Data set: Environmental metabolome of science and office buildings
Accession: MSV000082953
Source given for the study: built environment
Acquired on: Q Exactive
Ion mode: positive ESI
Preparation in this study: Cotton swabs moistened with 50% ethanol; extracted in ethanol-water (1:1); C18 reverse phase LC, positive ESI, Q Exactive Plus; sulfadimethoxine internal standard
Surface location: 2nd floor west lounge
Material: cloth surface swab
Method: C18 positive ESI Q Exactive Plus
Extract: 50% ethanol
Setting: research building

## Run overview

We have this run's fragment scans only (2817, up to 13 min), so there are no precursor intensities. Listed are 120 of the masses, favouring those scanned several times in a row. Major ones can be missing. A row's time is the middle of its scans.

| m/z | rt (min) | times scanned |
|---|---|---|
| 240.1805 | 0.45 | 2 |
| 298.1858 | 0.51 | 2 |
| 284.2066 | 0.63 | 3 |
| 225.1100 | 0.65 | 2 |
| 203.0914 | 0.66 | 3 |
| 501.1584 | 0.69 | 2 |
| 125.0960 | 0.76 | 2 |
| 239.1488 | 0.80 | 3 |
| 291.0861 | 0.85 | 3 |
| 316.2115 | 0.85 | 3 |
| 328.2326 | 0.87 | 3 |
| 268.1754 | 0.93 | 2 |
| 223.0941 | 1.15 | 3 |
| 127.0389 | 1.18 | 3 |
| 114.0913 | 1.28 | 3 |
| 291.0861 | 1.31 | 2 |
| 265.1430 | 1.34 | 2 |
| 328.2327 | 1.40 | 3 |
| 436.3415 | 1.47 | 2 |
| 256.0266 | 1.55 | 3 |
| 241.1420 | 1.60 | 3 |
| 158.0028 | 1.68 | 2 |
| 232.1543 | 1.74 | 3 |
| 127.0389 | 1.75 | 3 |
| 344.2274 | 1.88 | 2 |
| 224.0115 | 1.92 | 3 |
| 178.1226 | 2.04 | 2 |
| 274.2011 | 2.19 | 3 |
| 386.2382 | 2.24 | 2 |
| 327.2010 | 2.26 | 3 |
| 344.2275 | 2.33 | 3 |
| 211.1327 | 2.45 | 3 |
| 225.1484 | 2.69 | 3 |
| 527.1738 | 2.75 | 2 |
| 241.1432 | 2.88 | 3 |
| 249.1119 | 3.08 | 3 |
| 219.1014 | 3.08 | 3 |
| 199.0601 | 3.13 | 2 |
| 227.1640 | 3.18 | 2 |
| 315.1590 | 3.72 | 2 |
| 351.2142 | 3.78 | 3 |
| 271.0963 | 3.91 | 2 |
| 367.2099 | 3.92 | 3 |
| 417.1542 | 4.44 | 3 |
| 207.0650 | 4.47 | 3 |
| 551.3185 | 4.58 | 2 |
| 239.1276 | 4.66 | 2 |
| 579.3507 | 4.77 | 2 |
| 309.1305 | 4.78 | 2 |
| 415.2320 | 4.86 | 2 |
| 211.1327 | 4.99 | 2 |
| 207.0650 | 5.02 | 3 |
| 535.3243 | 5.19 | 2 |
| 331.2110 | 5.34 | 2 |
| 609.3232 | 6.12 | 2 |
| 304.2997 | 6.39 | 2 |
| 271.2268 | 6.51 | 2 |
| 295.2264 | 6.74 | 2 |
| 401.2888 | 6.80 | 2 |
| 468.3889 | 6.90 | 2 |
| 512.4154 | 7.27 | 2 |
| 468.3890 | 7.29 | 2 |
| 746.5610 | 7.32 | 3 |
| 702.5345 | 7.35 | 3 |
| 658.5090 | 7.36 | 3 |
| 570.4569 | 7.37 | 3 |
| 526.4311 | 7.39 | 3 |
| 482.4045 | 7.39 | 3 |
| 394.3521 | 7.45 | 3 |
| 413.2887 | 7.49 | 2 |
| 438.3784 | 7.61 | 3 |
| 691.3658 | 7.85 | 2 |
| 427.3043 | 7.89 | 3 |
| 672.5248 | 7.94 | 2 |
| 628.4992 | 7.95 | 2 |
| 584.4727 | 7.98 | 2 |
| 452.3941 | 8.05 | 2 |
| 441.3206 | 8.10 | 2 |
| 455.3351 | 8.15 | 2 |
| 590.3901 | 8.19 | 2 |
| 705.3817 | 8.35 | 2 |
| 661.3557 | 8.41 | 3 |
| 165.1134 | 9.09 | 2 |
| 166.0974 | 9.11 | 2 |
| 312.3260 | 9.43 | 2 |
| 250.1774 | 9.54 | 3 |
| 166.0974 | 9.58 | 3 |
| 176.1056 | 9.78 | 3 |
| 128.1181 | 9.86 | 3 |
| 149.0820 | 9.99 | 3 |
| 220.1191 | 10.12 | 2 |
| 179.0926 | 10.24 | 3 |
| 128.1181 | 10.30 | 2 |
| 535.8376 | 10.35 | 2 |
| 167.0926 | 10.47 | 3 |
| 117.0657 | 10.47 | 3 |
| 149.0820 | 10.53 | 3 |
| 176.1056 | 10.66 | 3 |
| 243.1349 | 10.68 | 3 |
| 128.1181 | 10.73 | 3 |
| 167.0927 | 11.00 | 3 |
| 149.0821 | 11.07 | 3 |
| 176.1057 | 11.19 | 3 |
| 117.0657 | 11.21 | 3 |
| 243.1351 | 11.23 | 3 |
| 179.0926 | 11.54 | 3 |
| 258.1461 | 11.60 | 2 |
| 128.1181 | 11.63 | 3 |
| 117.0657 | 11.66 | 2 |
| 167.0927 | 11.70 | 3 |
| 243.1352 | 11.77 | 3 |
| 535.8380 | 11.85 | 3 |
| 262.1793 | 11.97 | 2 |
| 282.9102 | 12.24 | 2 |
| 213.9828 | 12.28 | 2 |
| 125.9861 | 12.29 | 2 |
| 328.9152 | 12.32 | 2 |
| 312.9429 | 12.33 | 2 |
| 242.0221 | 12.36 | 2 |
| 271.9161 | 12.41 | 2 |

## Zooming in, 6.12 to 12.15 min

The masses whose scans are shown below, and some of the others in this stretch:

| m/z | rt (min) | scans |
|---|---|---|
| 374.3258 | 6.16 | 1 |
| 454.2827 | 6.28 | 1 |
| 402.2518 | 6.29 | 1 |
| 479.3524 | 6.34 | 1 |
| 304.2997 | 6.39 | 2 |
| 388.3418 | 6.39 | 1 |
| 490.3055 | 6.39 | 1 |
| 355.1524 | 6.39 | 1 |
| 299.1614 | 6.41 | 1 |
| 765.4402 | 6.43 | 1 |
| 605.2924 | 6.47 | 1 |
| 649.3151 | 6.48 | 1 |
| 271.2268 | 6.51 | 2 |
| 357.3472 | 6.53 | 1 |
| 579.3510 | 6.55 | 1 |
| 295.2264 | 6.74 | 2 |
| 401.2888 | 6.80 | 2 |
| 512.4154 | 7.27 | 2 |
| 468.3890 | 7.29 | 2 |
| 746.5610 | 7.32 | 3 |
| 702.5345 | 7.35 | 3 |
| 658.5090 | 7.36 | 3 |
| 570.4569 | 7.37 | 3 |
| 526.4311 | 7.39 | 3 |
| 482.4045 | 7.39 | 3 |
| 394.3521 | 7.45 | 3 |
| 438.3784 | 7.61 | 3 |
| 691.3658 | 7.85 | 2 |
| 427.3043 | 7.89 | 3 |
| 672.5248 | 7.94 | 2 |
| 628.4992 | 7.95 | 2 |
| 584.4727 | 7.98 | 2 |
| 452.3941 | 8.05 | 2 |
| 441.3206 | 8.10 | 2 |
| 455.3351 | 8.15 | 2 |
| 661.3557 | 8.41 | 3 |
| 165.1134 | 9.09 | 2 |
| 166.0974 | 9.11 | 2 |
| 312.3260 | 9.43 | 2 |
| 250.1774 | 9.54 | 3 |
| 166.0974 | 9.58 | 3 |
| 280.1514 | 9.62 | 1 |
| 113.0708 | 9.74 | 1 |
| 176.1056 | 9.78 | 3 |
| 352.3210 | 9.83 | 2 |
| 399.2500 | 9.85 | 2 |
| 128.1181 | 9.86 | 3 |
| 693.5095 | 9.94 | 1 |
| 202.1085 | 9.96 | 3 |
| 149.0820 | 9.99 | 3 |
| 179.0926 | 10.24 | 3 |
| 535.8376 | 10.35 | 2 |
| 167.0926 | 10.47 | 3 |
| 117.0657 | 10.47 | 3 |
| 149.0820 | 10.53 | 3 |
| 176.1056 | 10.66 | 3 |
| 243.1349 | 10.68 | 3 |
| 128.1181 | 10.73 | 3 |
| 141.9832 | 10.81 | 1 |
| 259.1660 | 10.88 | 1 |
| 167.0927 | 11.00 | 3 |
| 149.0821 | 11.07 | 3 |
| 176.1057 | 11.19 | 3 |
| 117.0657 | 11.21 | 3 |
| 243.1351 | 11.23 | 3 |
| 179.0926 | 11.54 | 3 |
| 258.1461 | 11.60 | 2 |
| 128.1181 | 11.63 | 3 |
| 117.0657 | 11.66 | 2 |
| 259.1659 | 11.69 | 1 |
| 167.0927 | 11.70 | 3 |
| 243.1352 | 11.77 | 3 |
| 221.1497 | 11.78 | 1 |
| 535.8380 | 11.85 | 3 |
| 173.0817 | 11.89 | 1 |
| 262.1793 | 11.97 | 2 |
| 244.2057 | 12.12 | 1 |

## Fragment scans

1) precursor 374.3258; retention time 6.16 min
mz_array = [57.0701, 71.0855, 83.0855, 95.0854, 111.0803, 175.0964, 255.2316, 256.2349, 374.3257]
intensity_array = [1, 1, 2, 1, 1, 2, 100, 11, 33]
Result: [M]+ of C21H44NO4; a weak lead is bis(2-hydroxyethyl)-methyl-(2-tetradecanoyloxyethyl)azanium, CCCCCCCCCCCCCC(=O)OCC[N+](C)(CCO)CCO or something close to it.
Peak assignments: 255.2316 C16H31O2+; 374.3257 precursor

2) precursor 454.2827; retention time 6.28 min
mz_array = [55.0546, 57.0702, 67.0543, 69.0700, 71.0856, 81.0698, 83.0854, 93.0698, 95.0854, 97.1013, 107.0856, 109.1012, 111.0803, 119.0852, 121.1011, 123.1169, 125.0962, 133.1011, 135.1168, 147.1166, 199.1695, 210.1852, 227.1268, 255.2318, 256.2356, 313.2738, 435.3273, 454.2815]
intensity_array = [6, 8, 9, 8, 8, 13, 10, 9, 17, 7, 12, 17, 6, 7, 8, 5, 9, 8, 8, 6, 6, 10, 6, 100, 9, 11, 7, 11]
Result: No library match. Tentative formulas, best first: C21H44NO7S+ 0.37. By mass alone: 147.1166 C11H15+, 135.1168 C10H15+, 133.1011 C10H13+, 125.0962 C8H13O+, 123.1169 C9H15+, 121.1011 C9H13+, 119.0852 C9H11+, 111.0803 C7H11O+, 109.1012 C8H13+, 107.0856 C8H11+, 97.1013 C7H13+, 95.0854 C7H11+, 93.0698 C7H9+, 83.0854 C6H11+, 81.0698 C6H9+, 71.0856 C5H11+, 69.0700 C5H9+, 67.0543 C5H7+, 57.0702 C4H9+, 55.0546 C4H7+.

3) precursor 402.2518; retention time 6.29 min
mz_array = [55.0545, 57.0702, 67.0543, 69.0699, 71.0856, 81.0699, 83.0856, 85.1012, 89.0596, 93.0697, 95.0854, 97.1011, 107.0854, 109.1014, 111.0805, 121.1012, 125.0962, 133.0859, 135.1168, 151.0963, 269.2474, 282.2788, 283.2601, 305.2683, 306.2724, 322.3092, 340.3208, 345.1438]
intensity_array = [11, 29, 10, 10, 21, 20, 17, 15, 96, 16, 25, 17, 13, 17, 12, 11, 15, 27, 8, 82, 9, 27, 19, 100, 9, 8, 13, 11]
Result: Best ion formula, uncertain: C17H40NO7S+.
Peak assignments: 55.0545 C4H7+; 57.0702 C4H9+; 67.0543 C5H7+; 69.0699 C5H9+; 71.0856 C5H11+; 81.0699 C6H9+; 83.0856 C6H11+; 85.1012 C6H13+; 89.0596 C4H9O2+; 93.0697 C7H9+; 95.0854 C7H11+; 97.1011 C7H13+; 107.0854 C8H11+; 109.1014 C8H13+; 111.0805 C7H11O+; 121.1012 C9H13+; 125.0962 C8H13O+; 133.0859 C6H13O3+; 135.1168 C10H15+; 151.0963 C6H15O4+; 305.2683 C17H37O4+ (H3NO3S lost)
Candidates for C17H36O7S [M+NH4]+, with the chance of each: 2-[2-(2-undecoxyethoxy)ethoxy]ethyl hydrogen sulfate, CCCCCCCCCCCOCCOCCOCCOS(=O)(=O)O 38%; something else 62%

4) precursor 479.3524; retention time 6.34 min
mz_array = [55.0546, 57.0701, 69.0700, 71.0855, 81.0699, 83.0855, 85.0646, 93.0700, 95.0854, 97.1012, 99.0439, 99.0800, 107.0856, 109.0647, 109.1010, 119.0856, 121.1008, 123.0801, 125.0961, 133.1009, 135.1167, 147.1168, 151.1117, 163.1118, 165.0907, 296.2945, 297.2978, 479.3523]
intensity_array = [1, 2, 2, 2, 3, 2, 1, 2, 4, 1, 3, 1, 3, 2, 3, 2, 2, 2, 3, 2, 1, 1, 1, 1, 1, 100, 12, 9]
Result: Best ion formula, uncertain: C24H51N2O5S+.
Peak assignments: 296.2945 C19H38NO+; 479.3523 precursor
Candidates for C24H50N2O5S [M+H]+, with the chance of each: CCCCCCCCCCCCCCCC(=O)NCCC[N+](C)(C)CC(O)CS(=O)(=O)[O-] 44%; something else 56%

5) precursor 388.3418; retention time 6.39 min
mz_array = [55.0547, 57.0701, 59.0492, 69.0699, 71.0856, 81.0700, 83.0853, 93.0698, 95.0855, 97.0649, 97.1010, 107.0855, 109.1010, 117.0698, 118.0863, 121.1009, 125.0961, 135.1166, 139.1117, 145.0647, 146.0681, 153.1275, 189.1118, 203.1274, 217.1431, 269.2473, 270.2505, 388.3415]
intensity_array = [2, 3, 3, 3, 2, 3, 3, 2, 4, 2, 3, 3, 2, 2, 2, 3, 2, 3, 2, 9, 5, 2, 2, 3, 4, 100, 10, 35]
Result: Ion C22H46NO4+, likely [M]+ of C22H46NO4; structure open.
Peak assignments: 217.1431 C11H21O4+; 269.2473 C17H33O2+; 388.3415 precursor

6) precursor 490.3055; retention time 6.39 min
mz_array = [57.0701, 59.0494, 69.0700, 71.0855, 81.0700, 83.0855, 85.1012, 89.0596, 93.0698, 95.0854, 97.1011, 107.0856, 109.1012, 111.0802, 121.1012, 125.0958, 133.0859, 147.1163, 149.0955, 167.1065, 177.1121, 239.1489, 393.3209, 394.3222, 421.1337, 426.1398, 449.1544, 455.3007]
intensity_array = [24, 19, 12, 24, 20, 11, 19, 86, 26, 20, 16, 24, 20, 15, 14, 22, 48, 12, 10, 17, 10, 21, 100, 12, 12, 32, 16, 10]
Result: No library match. Formula: undetermined. By mass alone: 167.1065 C10H15O2+, 149.0955 C10H13O+, 147.1163 C11H15+, 133.0859 C6H13O3+, 125.0958 C8H13O+, 121.1012 C9H13+, 111.0802 C7H11O+, 109.1012 C8H13+, 107.0856 C8H11+, 97.1011 C7H13+, 95.0854 C7H11+, 93.0698 C7H9+, 89.0596 C4H9O2+, 85.1012 C6H13+, 83.0855 C6H11+, 81.0700 C6H9+, 71.0855 C5H11+, 69.0700 C5H9+, 59.0494 C3H7O+, 57.0701 C4H9+. Commonly read as 133.0859 (polyethylene glycol unit), 89.0596 (polyethylene glycol unit), though other structures fit.

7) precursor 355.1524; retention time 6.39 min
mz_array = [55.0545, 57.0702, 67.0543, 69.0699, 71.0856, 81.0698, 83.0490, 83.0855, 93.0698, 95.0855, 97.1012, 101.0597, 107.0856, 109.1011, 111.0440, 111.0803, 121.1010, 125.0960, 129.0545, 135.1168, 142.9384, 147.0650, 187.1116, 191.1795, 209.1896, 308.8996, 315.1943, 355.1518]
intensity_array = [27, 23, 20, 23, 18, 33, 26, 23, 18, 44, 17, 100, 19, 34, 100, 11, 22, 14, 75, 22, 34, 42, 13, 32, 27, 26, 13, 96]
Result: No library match. Formula: undetermined. By mass alone: 147.0650 C6H11O4+, 135.1168 C10H15+, 129.0545 C6H9O3+, 125.0960 C8H13O+, 121.1010 C9H13+, 111.0803 C7H11O+, 111.0440 C6H7O2+, 109.1011 C8H13+, 107.0856 C8H11+, 101.0597 C5H9O2+, 97.1012 C7H13+, 95.0855 C7H11+, 93.0698 C7H9+, 83.0855 C6H11+, 83.0490 C5H7O+, 81.0698 C6H9+, 71.0856 C5H11+, 69.0699 C5H9+, 67.0543 C5H7+, 57.0702 C4H9+, 55.0545 C4H7+.

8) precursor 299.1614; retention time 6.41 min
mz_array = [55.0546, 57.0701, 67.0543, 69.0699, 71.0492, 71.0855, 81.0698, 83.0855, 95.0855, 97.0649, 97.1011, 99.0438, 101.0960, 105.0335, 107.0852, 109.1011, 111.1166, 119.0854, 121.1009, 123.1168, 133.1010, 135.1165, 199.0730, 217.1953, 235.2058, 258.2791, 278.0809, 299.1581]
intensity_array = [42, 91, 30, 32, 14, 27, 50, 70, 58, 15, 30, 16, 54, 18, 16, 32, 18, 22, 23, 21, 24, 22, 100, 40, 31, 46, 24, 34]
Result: Tentatively Bis(2-butoxyethyl) hydrogen phosphate, CCCCOCCOP(=O)(O)OCCOCCCC (C12H27O6P, [M+H]+). Likely class: Organic phosphoric acids and derivatives.
Peak assignments: 55.0546 C4H7+; 57.0701 C4H9+; 67.0543 C5H7+; 69.0699 C5H9+; 71.0492 C4H7O+; 71.0855 C5H11+; 81.0698 C6H9+; 83.0855 C6H11+; 95.0855 C7H11+; 97.0649 C6H9O+; 97.1011 C7H13+; 99.0438 C5H7O2+; 101.0960 C6H13O+; 105.0335 C7H5O+; 107.0852 C8H11+; 109.1011 C8H13+; 111.1166 C8H15+; 119.0854 C9H11+; 121.1009 C9H13+; 123.1168 C9H15+; 133.1010 C10H13+; 135.1165 C10H15+; 199.0730 C6H16O5P+; 299.1581 precursor
Candidates for C12H27O6P [M+H]+, with the chance of each: Bis(2-butoxyethyl) hydrogen phosphate, CCCCOCCOP(=O)(O)OCCOCCCC 57%; bis[2-(2-methylpropoxy)ethyl] hydrogen phosphate, CC(C)COCCOP(=O)(O)OCCOCC(C)C 3%; something else 40%

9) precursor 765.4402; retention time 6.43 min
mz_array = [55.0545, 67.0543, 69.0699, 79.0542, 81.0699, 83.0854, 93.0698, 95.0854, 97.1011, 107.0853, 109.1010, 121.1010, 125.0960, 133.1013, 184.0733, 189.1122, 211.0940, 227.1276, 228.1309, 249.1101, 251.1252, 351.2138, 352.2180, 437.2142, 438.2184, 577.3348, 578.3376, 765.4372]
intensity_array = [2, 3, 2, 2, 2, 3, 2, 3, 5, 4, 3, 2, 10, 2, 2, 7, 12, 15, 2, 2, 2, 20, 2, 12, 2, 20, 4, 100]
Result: Ion C39H66NaO13+, likely [M+Na]+ of C39H66O13; structure open.
Peak assignments: 55.0545 C4H7+; 67.0543 C5H7+; 69.0699 C5H9+; 79.0542 C6H7+; 81.0699 C6H9+; 83.0854 C6H11+; 93.0698 C7H9+; 95.0854 C7H11+; 97.1011 C7H13+; 107.0853 C8H11+; 109.1010 C8H13+; 121.1010 C9H13+; 125.0960 C8H13O+; 133.1013 C10H13+; 189.1122 C9H17O4+; 211.0940 C9H16NaO4+; 227.1276 C12H19O4+; 249.1101 C12H18NaO4+; 251.1252 C12H20NaO4+; 351.2138 C18H32NaO5+; 437.2142 C21H34NaO8+; 765.4372 precursor

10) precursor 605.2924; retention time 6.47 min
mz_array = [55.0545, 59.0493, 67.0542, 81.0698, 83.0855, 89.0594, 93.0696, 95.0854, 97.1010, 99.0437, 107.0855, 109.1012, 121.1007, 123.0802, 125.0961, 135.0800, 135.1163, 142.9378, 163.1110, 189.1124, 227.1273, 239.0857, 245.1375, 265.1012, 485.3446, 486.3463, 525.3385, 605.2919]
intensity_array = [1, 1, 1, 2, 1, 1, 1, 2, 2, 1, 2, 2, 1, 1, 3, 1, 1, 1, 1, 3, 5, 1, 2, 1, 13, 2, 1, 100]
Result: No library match. Formula: undetermined. By mass alone: 135.1163 C10H15+, 135.0800 C9H11O+, 125.0961 C8H13O+, 123.0802 C8H11O+, 121.1007 C9H13+, 109.1012 C8H13+, 107.0855 C8H11+, 99.0437 C5H7O2+, 97.1010 C7H13+, 95.0854 C7H11+, 93.0696 C7H9+, 89.0594 C4H9O2+, 83.0855 C6H11+, 81.0698 C6H9+, 67.0542 C5H7+, 59.0493 C3H7O+, 55.0545 C4H7+.

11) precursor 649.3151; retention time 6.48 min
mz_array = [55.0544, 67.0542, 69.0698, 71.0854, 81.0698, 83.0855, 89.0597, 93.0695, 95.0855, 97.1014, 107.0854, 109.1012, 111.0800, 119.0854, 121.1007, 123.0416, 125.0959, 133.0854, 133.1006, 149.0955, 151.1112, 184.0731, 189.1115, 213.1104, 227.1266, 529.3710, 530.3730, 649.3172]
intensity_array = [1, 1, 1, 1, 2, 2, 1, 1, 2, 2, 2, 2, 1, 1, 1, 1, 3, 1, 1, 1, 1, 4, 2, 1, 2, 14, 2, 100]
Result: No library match. Formula: undetermined. By mass alone: 151.1112 C10H15O+, 149.0955 C10H13O+, 133.1006 C10H13+, 133.0854 C6H13O3+, 125.0959 C8H13O+, 121.1007 C9H13+, 119.0854 C9H11+, 111.0800 C7H11O+, 109.1012 C8H13+, 107.0854 C8H11+, 97.1014 C7H13+, 95.0855 C7H11+, 93.0695 C7H9+, 89.0597 C4H9O2+, 83.0855 C6H11+, 81.0698 C6H9+, 71.0854 C5H11+, 69.0698 C5H9+, 67.0542 C5H7+, 55.0544 C4H7+.

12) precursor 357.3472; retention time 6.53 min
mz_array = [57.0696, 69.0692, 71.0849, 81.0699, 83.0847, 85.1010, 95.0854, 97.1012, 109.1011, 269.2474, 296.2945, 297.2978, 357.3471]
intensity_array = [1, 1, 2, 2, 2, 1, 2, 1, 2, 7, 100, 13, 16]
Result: Best ion formula, uncertain: C21H45N2O2+.
Peak assignments: 269.2474 C17H33O2+ (C4H12N2 lost); 296.2945 C19H38NO+ (C2H7NO lost); 357.3471 precursor
Candidates for C21H44N2O2 [M+H]+, with the chance of each: 3-(hexadecanoylamino)-N,N-dimethylpropan-1-amine oxide, CCCCCCCCCCCCCCCC(=O)NCCC[N+](C)(C)[O-] 43%; something else 57%

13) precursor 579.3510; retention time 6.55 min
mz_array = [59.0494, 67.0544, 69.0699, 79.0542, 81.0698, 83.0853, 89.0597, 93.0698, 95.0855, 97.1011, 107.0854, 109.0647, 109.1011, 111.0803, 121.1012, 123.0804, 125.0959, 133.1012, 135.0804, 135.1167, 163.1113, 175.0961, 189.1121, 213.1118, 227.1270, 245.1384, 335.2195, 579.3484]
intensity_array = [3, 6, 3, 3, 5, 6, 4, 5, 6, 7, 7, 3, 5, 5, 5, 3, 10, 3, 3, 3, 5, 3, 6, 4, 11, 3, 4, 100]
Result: Best ion formula, uncertain: C30H52NaO9+. Another ion of the same compound would help confirm this.
Peak assignments: 59.0494 C3H7O+; 67.0544 C5H7+; 69.0699 C5H9+; 79.0542 C6H7+; 81.0698 C6H9+; 83.0853 C6H11+; 89.0597 C4H9O2+; 93.0698 C7H9+; 95.0855 C7H11+; 97.1011 C7H13+; 107.0854 C8H11+; 109.0647 C7H9O+; 109.1011 C8H13+; 111.0803 C7H11O+; 121.1012 C9H13+; 123.0804 C8H11O+; 125.0959 C8H13O+; 133.1012 C10H13+; 135.0804 C9H11O+; 135.1167 C10H15+; 163.1113 C11H15O+; 175.0961 C8H15O4+; 189.1121 C9H17O4+; 213.1118 C11H17O4+; 227.1270 C12H19O4+; 245.1384 C12H21O5+; 335.2195 C18H32NaO4+; 579.3484 precursor

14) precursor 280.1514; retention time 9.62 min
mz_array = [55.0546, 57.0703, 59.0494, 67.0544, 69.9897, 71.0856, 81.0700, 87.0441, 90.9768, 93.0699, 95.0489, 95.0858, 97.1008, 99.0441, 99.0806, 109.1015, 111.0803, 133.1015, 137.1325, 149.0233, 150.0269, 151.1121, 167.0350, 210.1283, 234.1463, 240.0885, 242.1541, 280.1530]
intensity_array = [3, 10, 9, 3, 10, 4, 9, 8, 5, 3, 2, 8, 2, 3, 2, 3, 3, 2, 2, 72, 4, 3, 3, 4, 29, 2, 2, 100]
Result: Best ion formula, uncertain: C13H23NNaO4+. Another ion of the same compound would help confirm this.
Peak assignments: 55.0546 C4H7+; 57.0703 C4H9+; 59.0494 C3H7O+; 71.0856 C5H11+; 81.0700 C6H9+; 87.0441 C4H7O2+; 93.0699 C7H9+; 95.0858 C7H11+; 99.0441 C5H7O2+; 151.1121 C10H15O+; 234.1463 C12H21NNaO2+ (CH2O2 lost); 280.1530 precursor

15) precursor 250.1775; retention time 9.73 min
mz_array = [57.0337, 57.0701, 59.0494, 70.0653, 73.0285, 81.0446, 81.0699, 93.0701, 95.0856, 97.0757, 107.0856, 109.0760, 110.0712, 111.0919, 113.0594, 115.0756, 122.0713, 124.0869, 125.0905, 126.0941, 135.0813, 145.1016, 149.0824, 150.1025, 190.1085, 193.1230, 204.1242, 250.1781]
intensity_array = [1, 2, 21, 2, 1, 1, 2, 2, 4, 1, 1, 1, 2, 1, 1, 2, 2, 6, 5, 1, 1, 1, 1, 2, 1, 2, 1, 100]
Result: Composition C13H25NNaO2+; not identified further. Another ion of the same compound would help confirm this.
Peak assignments: 57.0337 C3H5O+; 57.0701 C4H9+; 59.0494 C3H7O+; 70.0653 C4H8N+; 73.0285 C3H5O2+; 81.0699 C6H9+; 93.0701 C7H9+; 95.0856 C7H11+; 107.0856 C8H11+; 113.0594 C6H9O2+; 115.0756 C6H11O2+; 145.1016 C11H13+; 250.1781 precursor

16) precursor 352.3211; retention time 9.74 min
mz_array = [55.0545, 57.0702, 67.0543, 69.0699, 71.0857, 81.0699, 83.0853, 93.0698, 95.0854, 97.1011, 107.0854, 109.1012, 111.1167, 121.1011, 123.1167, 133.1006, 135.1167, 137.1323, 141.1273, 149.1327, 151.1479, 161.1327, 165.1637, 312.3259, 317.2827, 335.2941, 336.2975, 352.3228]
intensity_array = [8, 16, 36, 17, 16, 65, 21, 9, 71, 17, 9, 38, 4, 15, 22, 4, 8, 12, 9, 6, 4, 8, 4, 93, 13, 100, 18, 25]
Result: Composition C22H42NO2+; not identified further.
Peak assignments: 55.0545 C4H7+; 57.0702 C4H9+; 67.0543 C5H7+; 69.0699 C5H9+; 71.0857 C5H11+; 81.0699 C6H9+; 83.0853 C6H11+; 93.0698 C7H9+; 95.0854 C7H11+; 97.1011 C7H13+; 107.0854 C8H11+; 109.1012 C8H13+; 121.1011 C9H13+; 123.1167 C9H15+; 135.1167 C10H15+; 137.1323 C10H17+; 141.1273 C9H17O+; 149.1327 C11H17+; 161.1327 C12H17+; 317.2827 C22H37O+ (H2O + NH3 lost); 335.2941 C22H39O2+ (NH3 lost); 352.3228 precursor

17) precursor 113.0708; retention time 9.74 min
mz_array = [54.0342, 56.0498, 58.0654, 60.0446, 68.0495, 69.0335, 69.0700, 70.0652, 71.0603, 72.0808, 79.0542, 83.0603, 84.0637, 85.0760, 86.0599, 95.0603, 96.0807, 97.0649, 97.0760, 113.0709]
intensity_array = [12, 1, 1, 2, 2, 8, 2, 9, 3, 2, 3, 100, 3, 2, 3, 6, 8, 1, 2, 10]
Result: Composition C5H9N2O+; not identified further.
Peak assignments: 54.0342 C3H4N+ (C2H5NO lost); 69.0335 C4H5O+ (CH4N2 lost); 70.0652 C4H8N+ (HNCO lost); 83.0603 C4H7N2+ (CH2O lost); 95.0603 C5H7N2+ (H2O lost); 113.0709 precursor

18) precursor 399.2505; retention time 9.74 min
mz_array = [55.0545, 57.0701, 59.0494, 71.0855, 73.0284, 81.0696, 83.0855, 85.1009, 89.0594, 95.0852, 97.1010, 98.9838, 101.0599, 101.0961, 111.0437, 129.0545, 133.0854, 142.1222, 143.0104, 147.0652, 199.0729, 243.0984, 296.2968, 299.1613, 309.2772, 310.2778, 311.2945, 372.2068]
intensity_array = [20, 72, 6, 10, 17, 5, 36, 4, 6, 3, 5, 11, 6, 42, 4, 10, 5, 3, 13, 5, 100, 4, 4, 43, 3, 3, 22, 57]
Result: C18H39O7P, seen as [M+H]+; assigned to Tri(butoxyethyl)phosphate, CCCCOCCOP(=O)(OCCOCCCC)OCCOCCCC. Likely class: Organic phosphoric acids and derivatives.
Peak assignments: 55.0545 C4H7+; 57.0701 C4H9+; 59.0494 C3H7O+; 71.0855 C5H11+; 73.0284 C3H5O2+; 81.0696 C6H9+; 83.0855 C6H11+; 89.0594 C4H9O2+; 97.1010 C7H13+; 98.9838 H4O4P+; 101.0599 C5H9O2+; 101.0961 C6H13O+; 111.0437 C6H7O2+; 129.0545 C6H9O3+; 133.0854 C6H13O3+; 143.0104 C2H8O5P+; 147.0652 C6H11O4+; 199.0729 C6H16O5P+; 243.0984 C8H20O6P+; 299.1613 C12H28O6P+
Candidates for C18H39O7P [M+H]+, with the chance of each: Tri(butoxyethyl)phosphate, CCCCOCCOP(=O)(OCCOCCCC)OCCOCCCC 93%; something else 7%

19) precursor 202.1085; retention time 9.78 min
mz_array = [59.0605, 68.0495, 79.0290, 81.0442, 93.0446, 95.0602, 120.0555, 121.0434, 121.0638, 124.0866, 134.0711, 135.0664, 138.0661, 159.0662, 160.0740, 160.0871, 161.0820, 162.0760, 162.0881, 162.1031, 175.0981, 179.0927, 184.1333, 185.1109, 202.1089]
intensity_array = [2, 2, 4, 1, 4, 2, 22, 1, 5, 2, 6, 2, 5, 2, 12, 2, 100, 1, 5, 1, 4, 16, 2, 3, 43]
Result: Composition C10H12N5+; not identified further.
Peak assignments: 93.0446 C5H5N2+; 120.0555 C6H6N3+ (C4H6N2 lost); 134.0711 C7H8N3+ (C3H4N2 lost); 160.0740 C8H8N4+•; 161.0820 C8H9N4+ (C2H3N lost); 175.0981 C9H11N4+ (HCN lost); 202.1089 precursor

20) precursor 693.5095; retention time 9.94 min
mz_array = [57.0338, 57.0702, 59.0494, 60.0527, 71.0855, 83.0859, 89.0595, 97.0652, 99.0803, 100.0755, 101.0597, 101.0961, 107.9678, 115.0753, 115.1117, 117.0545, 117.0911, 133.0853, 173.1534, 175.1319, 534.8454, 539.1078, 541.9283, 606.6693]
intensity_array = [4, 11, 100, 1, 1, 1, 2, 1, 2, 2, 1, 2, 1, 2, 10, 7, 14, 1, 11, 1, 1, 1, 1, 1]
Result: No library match. Tentative formulas, best first: C44H69O6+ 0.22. By mass alone: 173.1534 C10H21O2+, 117.0911 C6H13O2+, 117.0545 C5H9O3+, 115.1117 C7H15O+, 59.0494 C3H7O+, 57.0702 C4H9+.

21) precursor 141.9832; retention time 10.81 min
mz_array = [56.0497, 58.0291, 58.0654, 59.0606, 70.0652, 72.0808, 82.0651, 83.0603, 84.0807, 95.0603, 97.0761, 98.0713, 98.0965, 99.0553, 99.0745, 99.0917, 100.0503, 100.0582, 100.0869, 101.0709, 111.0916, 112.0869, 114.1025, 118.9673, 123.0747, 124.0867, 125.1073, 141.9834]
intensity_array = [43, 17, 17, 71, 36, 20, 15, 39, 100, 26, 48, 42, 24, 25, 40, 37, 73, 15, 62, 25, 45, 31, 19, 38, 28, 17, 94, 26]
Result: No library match. Formula: undetermined.

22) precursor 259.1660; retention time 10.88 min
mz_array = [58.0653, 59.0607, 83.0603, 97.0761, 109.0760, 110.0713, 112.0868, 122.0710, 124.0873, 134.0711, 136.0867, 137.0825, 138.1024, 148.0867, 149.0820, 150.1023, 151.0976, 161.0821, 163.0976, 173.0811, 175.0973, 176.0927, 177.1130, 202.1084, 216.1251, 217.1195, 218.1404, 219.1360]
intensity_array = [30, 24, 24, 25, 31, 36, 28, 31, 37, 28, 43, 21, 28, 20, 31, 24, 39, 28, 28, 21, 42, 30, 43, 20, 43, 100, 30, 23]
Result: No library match. Formula: undetermined. Mass differences fit C3H6 to 217.1195. By mass alone: 173.0811 C8H13O4+, 163.0976 C8H11N4+, 161.0821 C8H9N4+, 151.0976 C7H11N4+, 150.1023 C8H12N3+, 149.0820 C7H9N4+, 148.0867 C8H10N3+, 138.1024 C7H12N3+, 137.0825 C6H9N4+, 136.0867 C7H10N3+, 134.0711 C7H8N3+, 124.0873 C6H10N3+, 122.0710 C6H8N3+, 112.0868 C5H10N3+, 110.0713 C5H8N3+, 109.0760 C6H9N2+, 97.0761 C5H9N2+, 83.0603 C4H7N2+, 59.0607 C2H7N2+, 58.0653 C3H8N+. Commonly read as 110.0713 (histidine immonium), though other structures fit.

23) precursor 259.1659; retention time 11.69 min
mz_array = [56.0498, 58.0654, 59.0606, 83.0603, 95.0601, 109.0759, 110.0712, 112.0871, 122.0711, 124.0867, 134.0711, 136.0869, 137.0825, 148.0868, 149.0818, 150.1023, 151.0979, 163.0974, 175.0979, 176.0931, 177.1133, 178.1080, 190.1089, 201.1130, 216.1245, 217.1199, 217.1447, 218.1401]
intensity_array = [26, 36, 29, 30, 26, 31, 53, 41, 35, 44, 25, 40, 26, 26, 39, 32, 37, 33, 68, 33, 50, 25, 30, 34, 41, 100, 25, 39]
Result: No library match. Tentative formulas, best first: C13H19N6+ 0.16. Mass differences fit C3H6 to 217.1199. By mass alone: 163.0974 C8H11N4+, 151.0979 C7H11N4+, 150.1023 C8H12N3+, 149.0818 C7H9N4+, 148.0868 C8H10N3+, 137.0825 C6H9N4+, 136.0869 C7H10N3+, 134.0711 C7H8N3+, 124.0867 C6H10N3+, 122.0711 C6H8N3+, 112.0871 C5H10N3+, 110.0712 C5H8N3+, 109.0759 C6H9N2+, 95.0601 C5H7N2+, 83.0603 C4H7N2+, 59.0606 C2H7N2+, 58.0654 C3H8N+, 56.0498 C3H6N+. Commonly read as 110.0712 (histidine immonium), though other structures fit.

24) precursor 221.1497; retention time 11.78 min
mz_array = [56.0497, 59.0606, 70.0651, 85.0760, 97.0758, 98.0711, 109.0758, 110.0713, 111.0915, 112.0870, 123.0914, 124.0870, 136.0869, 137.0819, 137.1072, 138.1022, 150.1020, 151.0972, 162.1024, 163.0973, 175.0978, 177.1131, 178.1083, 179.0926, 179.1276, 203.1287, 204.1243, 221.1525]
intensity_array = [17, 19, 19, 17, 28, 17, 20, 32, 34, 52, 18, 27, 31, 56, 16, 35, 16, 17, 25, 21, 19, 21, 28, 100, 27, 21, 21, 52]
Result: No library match. Formula: undetermined. Mass differences fit NH3 to 204.1243. By mass alone: 163.0973 C8H11N4+, 162.1024 C9H12N3+, 151.0972 C7H11N4+, 150.1020 C8H12N3+, 138.1022 C7H12N3+, 137.0819 C6H9N4+, 136.0869 C7H10N3+, 124.0870 C6H10N3+, 112.0870 C5H10N3+, 110.0713 C5H8N3+, 98.0711 C4H8N3+, 85.0760 C4H9N2+, 70.0651 C4H8N+, 59.0606 C2H7N2+, 56.0497 C3H6N+. Commonly read as 110.0713 (histidine immonium), 70.0651 (proline immonium), though other structures fit.

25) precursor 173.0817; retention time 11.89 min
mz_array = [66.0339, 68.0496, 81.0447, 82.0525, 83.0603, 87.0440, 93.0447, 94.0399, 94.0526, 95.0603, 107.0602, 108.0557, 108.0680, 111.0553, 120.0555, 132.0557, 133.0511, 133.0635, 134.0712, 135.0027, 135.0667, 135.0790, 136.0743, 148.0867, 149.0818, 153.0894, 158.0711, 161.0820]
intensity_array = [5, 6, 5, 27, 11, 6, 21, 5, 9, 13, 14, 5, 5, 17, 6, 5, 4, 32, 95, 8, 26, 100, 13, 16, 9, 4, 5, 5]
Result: Ion C9H9N4+, likely [M+H]+ of C9H8N4; structure open. This scan alone may not settle the call.
Peak assignments: 66.0339 C4H4N+; 68.0496 C4H6N+; 81.0447 C4H5N2+ (C5H4N2 lost); 93.0447 C5H5N2+ (C4H4N2 lost); 94.0399 C4H4N3+ (C5H5N lost); 95.0603 C5H7N2+ (C4H2N2 lost); 107.0602 C6H7N2+ (C3H2N2 lost); 108.0557 C5H6N3+ (C4H3N lost); 120.0555 C6H6N3+ (C3H3N lost); 132.0557 C7H6N3+ (C2H3N lost); 133.0511 C6H5N4+ (C3H4 lost); 133.0635 C7H7N3+•; 134.0712 C7H8N3+ (C2HN lost); 135.0667 C6H7N4+ (C3H2 lost)

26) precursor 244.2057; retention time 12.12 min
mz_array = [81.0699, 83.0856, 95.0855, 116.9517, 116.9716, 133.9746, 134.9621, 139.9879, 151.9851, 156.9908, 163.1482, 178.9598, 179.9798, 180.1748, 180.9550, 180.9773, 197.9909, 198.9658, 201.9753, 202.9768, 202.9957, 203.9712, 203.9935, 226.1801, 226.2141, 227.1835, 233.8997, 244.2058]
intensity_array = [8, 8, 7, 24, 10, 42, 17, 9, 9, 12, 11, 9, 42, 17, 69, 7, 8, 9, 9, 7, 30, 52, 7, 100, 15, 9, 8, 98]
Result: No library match. Formula: undetermined. By mass alone: 163.1482 C12H19+, 95.0855 C7H11+, 83.0856 C6H11+, 81.0699 C6H9+.

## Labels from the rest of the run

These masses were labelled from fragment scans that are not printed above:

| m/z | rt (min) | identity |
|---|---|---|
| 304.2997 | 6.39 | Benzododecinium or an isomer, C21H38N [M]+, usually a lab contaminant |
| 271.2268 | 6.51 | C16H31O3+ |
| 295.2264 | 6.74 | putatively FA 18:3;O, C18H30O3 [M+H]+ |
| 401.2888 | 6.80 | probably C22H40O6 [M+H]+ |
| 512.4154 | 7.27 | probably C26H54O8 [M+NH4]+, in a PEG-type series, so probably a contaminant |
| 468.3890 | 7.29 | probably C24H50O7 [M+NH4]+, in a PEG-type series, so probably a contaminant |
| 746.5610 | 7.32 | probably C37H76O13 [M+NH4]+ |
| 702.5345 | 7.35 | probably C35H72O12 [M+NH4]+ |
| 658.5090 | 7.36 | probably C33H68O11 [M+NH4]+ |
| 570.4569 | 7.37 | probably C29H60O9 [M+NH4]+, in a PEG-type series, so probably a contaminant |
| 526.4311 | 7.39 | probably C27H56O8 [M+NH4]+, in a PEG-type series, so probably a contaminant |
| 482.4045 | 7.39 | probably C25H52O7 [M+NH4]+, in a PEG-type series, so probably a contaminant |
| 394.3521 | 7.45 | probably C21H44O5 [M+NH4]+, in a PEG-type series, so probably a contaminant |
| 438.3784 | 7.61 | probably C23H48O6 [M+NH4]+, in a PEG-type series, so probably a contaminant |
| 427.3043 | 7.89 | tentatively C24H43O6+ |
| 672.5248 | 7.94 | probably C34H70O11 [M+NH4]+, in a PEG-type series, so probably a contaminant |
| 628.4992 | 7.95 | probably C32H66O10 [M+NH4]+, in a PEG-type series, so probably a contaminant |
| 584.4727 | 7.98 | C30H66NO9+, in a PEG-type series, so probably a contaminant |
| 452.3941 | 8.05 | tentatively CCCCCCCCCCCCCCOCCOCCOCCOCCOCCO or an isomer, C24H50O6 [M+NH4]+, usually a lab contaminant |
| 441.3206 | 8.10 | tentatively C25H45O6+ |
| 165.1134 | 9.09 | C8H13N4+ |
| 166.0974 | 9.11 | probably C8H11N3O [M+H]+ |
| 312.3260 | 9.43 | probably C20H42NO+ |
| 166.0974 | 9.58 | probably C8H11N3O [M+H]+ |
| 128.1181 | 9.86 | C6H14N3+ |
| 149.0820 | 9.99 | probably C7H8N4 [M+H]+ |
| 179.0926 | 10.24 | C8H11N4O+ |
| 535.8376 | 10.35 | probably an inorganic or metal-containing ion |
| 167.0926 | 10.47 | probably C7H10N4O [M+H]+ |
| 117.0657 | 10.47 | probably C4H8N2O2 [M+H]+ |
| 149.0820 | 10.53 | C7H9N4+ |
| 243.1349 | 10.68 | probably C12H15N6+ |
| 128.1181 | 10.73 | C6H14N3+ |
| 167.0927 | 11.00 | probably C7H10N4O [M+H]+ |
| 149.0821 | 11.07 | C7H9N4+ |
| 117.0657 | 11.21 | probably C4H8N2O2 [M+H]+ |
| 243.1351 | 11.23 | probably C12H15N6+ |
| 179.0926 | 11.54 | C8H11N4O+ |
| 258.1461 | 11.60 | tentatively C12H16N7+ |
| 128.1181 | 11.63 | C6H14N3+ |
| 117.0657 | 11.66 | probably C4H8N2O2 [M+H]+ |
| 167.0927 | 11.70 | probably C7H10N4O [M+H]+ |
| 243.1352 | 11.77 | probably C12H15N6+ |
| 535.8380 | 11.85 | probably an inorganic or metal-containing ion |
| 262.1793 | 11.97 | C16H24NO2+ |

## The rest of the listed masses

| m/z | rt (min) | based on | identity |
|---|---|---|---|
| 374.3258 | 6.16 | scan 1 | tentatively bis(2-hydroxyethyl)-methyl-(2-tetradecanoyloxyethyl)azanium or an isomer, C21H44NO4 [M]+, usually a lab contaminant |
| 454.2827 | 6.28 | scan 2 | no label |
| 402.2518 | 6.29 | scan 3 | tentatively C17H40NO7S+ |
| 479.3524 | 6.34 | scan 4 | tentatively C24H51N2O5S+ |
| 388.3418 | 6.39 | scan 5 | probably C22H46NO4 [M]+ |
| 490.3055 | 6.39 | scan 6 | no label |
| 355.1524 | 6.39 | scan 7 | no label |
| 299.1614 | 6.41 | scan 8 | tentatively Bis(2-butoxyethyl) hydrogen phosphate, C12H27O6P [M+H]+, usually a lab contaminant |
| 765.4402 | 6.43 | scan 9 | probably C39H66O13 [M+Na]+ |
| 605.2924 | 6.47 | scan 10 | no label |
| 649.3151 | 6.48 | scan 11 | no label |
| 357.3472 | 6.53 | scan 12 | tentatively C21H45N2O2+ |
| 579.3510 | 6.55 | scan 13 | tentatively C30H52NaO9+ |
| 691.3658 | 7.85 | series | likely a PEG-type polymer or detergent, one of a series with steps of C2H4O |
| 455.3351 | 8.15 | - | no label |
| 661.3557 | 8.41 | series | likely a PEG-type polymer or detergent, one of a series with steps of C2H4O |
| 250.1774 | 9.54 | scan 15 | probably C13H25NNaO2+ |
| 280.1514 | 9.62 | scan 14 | tentatively C13H23NNaO4+ |
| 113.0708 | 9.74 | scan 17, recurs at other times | C5H9N2O+ (perhaps background, or a peak's tail) |
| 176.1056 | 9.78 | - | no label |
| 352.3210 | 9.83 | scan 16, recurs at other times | C22H42NO2+ (perhaps background, or a peak's tail) |
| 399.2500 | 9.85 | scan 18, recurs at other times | Tri(butoxyethyl)phosphate, C18H39O7P [M+H]+, usually a lab contaminant (perhaps background, or a peak's tail) |
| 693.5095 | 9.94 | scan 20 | no label |
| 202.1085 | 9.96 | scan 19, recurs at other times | C10H12N5+ (perhaps background, or a peak's tail) |
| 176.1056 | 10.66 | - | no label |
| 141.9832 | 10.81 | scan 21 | no label |
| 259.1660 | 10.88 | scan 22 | no label |
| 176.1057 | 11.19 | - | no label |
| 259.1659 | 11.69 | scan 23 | no label |
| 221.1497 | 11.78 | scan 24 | no label |
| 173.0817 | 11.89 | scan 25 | probably C9H8N4 [M+H]+ |
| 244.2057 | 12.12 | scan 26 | no label |